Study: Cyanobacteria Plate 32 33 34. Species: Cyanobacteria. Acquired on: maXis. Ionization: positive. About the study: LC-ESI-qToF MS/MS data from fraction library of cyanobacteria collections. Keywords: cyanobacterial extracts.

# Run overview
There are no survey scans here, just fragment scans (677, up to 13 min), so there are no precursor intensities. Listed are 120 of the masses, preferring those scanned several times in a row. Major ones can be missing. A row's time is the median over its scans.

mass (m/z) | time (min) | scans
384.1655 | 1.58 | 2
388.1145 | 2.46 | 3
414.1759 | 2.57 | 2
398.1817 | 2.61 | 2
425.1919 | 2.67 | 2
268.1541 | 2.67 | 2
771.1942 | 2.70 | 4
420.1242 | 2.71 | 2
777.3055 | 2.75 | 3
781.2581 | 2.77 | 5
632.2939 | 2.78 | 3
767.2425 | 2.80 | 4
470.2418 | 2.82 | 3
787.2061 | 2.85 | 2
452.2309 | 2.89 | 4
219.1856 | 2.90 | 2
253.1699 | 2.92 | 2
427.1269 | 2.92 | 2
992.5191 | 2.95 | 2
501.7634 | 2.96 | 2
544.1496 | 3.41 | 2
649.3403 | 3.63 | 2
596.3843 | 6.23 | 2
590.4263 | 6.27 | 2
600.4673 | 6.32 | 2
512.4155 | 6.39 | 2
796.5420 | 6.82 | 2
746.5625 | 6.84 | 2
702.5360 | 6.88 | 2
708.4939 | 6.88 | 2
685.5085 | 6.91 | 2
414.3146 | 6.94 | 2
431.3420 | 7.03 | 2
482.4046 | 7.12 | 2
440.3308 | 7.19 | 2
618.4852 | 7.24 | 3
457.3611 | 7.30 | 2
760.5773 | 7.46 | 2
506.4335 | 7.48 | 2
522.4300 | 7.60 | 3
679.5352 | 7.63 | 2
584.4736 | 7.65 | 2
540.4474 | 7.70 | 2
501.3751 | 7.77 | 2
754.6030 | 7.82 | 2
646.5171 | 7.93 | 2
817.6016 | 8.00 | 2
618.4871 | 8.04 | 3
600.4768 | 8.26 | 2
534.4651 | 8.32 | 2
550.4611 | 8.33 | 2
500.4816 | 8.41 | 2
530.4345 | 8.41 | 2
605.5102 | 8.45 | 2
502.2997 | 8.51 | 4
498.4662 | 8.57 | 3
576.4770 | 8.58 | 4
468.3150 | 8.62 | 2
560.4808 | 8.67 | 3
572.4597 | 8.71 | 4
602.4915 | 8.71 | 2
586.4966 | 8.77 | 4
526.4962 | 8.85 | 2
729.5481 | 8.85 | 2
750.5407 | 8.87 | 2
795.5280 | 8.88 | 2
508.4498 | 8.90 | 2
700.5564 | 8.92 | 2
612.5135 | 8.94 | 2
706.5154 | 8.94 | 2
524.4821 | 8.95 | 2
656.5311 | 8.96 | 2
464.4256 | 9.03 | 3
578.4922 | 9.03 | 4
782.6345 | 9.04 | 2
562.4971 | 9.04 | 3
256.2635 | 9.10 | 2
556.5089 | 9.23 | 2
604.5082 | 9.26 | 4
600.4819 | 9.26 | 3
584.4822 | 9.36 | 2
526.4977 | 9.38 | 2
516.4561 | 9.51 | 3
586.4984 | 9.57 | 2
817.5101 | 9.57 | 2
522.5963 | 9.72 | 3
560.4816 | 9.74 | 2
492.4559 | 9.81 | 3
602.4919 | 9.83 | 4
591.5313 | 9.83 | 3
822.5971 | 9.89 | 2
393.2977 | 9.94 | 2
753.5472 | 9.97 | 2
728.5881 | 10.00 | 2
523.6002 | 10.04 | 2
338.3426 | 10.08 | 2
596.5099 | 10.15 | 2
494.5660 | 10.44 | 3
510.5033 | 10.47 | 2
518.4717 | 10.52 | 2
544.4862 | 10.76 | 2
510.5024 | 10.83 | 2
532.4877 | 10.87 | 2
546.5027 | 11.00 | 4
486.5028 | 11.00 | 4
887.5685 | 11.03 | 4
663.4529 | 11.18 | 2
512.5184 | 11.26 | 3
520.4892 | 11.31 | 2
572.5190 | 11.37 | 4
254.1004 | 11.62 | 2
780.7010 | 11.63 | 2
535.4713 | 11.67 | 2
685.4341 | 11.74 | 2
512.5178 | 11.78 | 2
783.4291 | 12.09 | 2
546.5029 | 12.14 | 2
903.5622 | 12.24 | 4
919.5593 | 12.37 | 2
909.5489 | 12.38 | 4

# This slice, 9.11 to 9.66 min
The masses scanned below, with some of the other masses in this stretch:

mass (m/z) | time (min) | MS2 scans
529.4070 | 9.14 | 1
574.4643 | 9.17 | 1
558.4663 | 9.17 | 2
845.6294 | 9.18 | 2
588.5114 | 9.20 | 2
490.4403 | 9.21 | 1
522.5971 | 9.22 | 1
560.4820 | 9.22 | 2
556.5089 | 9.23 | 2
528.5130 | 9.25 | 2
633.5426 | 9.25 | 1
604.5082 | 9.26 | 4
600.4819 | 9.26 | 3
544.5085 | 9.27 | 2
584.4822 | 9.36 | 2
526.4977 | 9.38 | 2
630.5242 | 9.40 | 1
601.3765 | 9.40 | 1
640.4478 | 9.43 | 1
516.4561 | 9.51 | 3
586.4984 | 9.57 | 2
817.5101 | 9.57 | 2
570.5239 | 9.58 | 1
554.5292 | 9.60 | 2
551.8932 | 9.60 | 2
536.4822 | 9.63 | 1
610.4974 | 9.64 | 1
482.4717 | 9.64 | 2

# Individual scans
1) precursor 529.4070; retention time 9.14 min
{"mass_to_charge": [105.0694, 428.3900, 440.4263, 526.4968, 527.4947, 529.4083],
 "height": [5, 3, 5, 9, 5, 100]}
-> The ion is C28H58NaO7+. This ion alone may not settle the call.

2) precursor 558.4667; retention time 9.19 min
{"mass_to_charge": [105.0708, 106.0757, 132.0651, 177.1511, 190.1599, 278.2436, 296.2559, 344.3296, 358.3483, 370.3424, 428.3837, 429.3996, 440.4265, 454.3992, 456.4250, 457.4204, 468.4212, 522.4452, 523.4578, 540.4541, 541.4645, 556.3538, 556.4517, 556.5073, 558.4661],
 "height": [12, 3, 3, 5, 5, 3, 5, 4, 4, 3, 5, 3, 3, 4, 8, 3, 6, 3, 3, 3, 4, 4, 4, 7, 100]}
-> Precursor loses H2O to 540.4541, 2 H2O to 522.4452. Fragments with one fitting formula: 132.0651 C5H10NO3+, 105.0708 C8H9+.

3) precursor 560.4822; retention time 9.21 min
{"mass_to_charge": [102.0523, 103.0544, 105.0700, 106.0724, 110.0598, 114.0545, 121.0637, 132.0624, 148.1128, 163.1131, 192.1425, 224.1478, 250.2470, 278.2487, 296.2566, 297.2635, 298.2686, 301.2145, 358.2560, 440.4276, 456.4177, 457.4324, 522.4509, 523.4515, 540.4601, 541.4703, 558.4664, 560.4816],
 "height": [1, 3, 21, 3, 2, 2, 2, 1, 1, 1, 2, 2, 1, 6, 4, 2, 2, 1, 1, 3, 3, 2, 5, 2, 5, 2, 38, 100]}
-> Fragments with one fitting formula: 105.0700 C8H9+, 103.0544 C8H7+.

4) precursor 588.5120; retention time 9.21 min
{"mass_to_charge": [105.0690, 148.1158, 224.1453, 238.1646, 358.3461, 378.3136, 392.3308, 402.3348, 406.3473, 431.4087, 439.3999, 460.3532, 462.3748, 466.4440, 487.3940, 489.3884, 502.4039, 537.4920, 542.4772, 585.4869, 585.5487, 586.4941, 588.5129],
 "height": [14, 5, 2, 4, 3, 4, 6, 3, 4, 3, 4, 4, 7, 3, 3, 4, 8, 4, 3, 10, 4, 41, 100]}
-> Formula candidates: C41H66NO+ 0.25.

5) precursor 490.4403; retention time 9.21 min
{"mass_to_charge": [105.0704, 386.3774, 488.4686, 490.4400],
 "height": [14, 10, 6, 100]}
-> Ion formula probably C35H56N+. Estimated probability 0.86.
Annotated peaks: 105.0704 C8H9+; 386.3774 C27H48N+; 490.4400 C35H56N+ precursor
Candidates for C35H55N [M+H]+, with the chance of each: CC(C)CCCC(C)C1CCC2C3CC=C4CC(NC(C)c5ccccc5)CCC4(C)C3CCC12C 20%; something else 80%

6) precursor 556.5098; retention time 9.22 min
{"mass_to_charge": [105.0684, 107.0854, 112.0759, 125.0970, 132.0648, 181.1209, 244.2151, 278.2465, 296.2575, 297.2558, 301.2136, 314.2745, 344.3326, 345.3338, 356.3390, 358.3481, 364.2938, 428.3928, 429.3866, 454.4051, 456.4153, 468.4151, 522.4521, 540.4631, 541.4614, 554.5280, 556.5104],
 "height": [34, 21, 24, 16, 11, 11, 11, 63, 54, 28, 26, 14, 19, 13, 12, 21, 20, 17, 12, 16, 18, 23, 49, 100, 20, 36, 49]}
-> Fragments with one fitting formula: 132.0648 C5H10NO3+, 125.0970 C8H13O+, 107.0854 C8H11+.

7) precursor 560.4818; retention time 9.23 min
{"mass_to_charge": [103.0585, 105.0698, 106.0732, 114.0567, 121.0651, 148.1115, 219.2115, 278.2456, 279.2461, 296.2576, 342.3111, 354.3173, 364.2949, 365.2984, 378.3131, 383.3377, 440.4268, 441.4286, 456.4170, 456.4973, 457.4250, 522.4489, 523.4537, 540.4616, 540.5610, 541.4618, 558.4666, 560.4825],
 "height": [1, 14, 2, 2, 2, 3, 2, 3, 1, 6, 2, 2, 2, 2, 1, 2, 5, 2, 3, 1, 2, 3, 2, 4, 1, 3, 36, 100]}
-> Fragments with one fitting formula: 148.1115 C10H14N+, 121.0651 C8H9O+, 105.0698 C8H9+.

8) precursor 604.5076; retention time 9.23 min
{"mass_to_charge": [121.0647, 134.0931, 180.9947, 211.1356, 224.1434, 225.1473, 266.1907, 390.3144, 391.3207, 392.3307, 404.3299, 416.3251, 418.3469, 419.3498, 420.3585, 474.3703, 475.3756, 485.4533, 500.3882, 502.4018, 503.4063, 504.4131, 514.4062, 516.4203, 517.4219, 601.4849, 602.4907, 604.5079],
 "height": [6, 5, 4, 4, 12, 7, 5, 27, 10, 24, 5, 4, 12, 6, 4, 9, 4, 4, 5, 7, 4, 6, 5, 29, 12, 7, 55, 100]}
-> Formula candidates: C34H71NO5P+ 0.11.

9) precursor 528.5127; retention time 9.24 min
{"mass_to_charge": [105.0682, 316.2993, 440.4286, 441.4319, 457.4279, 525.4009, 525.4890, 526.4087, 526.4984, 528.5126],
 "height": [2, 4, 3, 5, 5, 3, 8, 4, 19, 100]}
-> Formula candidates: C36H66NO+ 0.31.

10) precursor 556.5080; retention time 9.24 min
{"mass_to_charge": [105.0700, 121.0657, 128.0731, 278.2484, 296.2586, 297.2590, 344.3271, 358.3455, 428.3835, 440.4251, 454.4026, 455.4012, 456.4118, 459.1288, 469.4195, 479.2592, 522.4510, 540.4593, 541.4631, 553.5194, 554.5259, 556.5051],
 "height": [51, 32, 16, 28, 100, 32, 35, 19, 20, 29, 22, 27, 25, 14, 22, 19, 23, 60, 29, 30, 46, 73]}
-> Fragments with one fitting formula: 121.0657 C8H9O+, 105.0700 C8H9+.

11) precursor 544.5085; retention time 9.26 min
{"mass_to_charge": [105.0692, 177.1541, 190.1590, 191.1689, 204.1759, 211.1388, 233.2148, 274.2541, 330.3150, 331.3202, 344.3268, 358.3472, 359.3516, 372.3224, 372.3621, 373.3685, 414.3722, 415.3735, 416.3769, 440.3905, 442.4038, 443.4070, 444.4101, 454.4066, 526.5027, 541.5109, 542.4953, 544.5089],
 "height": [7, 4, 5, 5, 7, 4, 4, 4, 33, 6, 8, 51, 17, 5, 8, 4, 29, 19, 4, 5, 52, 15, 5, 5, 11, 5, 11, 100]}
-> The ion is C36H66NO2+. Estimated probability 0.92.
Annotated peaks: 105.0692 C8H9+; 190.1590 C13H20N+; 204.1759 C14H22N+; 274.2541 C19H32N+; 330.3150 C23H40N+; 358.3472 C25H44N+; 372.3621 C26H46N+; 414.3722 C28H48NO+; 442.4038 C30H52NO+; 544.5089 C36H66NO2+ precursor

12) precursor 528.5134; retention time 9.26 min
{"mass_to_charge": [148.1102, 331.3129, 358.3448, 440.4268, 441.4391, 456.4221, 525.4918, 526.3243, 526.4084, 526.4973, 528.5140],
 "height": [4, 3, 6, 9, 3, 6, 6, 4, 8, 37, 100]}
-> Formula candidates: C36H66NO+ 0.73. Top candidate: [M+H]+ of C36H65NO. Assuming C36H66NO+: fragments: 456.4221 C31H54NO+, 440.4268 C31H54N+, 358.3448 C25H44N+.

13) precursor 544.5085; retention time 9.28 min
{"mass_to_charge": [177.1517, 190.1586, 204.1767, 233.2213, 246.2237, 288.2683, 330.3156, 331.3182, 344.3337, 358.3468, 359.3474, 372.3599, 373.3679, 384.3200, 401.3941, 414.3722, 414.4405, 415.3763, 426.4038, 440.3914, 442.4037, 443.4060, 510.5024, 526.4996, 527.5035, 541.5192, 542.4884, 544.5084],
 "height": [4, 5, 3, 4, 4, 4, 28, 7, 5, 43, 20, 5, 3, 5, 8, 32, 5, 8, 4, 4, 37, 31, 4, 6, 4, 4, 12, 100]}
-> The ion is C36H66NO2+. Estimated probability 0.92.
Annotated peaks: 177.1517 C12H19N+•; 190.1586 C13H20N+; 288.2683 C20H34N+; 330.3156 C23H40N+; 358.3468 C25H44N+; 372.3599 C26H46N+; 414.3722 C28H48NO+; 442.4037 C30H52NO+; 526.4996 C36H64NO+ (H2O lost); 544.5084 C36H66NO2+ precursor

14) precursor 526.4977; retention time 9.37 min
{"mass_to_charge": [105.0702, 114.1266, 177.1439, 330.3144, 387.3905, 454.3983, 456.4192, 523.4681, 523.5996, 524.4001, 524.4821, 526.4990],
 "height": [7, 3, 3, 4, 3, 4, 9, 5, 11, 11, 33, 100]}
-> Fragments with one fitting formula: 114.1266 C7H16N+, 105.0702 C8H9+.

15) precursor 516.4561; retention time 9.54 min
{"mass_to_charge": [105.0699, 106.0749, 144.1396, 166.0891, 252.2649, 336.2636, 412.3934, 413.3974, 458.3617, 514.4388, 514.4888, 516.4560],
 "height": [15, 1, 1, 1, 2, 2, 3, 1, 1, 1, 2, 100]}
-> Fragments with one fitting formula: 105.0699 C8H9+. Formula candidates: C37H58N+ 0.27.

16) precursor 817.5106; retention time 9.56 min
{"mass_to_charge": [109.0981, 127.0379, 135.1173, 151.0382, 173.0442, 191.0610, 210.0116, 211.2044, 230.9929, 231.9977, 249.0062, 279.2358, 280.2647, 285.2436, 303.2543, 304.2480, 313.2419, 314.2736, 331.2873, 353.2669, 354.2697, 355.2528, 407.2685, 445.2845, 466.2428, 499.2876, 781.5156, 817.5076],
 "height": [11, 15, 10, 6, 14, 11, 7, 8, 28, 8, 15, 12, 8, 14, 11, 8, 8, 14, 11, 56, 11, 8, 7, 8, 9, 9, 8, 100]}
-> Ion formula probably C46H73O12+. Estimated probability 0.54.
Annotated peaks: 127.0379 C6H7O3+; 135.1173 C10H15+; 151.0382 C8H7O3+; 173.0442 C7H9O5+; 211.2044 C14H27O+; 285.2436 C17H33O3+; 303.2543 C17H35O4+; 353.2669 C21H37O4+; 499.2876 C26H43O9+; 817.5076 C46H73O12+ precursor

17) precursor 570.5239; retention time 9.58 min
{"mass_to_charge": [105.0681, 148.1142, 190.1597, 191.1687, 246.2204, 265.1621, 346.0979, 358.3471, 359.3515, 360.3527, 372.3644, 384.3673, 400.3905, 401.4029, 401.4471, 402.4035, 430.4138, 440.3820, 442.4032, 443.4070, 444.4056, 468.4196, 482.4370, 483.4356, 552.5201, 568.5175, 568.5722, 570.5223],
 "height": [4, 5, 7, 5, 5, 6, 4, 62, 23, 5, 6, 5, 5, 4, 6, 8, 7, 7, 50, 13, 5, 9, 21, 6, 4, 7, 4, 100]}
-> Ion formula probably C38H68NO2+. Estimated probability 0.56.
Annotated peaks: 190.1597 C13H20N+; 246.2204 C17H28N+; 358.3471 C25H44N+; 372.3644 C26H46N+; 430.4138 C30H54O+•; 442.4032 C30H52NO+; 468.4196 C32H54NO+; 482.4370 C33H56NO+ (C5H12O lost); 570.5223 C38H68NO2+ precursor

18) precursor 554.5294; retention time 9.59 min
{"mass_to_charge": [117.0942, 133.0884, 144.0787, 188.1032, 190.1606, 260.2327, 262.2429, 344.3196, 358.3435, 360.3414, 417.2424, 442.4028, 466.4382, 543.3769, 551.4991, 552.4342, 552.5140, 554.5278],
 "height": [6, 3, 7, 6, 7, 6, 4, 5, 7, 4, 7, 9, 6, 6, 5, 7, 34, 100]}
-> Formula candidates: C38H68NO+ 0.29.

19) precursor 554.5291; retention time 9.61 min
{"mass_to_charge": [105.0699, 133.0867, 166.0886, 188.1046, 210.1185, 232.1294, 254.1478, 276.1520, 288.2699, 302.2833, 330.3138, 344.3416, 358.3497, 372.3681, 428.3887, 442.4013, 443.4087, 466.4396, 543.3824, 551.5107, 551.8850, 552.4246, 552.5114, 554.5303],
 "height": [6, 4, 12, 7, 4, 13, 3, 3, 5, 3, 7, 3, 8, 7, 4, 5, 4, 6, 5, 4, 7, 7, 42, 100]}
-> Fragments with one fitting formula: 133.0867 C6H13O3+, 105.0699 C8H9+.

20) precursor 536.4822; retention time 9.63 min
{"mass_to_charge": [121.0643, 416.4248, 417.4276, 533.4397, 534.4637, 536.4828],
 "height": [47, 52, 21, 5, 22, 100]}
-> Formula candidates: C37H62NO+ 0.61. Top candidate: [M+H]+ of C37H61NO. Assuming C37H62NO+: fragments: 416.4248 C29H54N+, 121.0643 C8H9O+.

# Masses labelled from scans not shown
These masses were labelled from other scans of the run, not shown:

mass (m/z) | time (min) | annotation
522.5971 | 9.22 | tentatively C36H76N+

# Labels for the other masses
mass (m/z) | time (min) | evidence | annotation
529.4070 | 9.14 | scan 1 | probably C28H58NaO7+
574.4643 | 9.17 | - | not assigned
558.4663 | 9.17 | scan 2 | not assigned
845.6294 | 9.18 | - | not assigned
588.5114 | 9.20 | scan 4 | not assigned
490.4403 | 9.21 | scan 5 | tentatively C35H56N+
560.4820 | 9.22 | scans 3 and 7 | not assigned
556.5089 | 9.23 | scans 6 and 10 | not assigned
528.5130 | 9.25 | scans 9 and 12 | not assigned
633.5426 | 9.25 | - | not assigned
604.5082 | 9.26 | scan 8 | not assigned
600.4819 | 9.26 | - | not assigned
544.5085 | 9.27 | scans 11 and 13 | C36H66NO2+
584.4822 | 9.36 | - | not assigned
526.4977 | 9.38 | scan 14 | not assigned
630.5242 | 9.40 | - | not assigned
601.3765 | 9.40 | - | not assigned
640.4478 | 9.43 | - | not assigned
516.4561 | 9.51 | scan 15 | not assigned
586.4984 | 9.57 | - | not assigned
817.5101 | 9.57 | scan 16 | tentatively C46H73O12+
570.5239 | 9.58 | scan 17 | tentatively C38H68NO2+
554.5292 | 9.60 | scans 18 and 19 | not assigned
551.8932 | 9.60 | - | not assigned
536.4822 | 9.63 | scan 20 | not assigned
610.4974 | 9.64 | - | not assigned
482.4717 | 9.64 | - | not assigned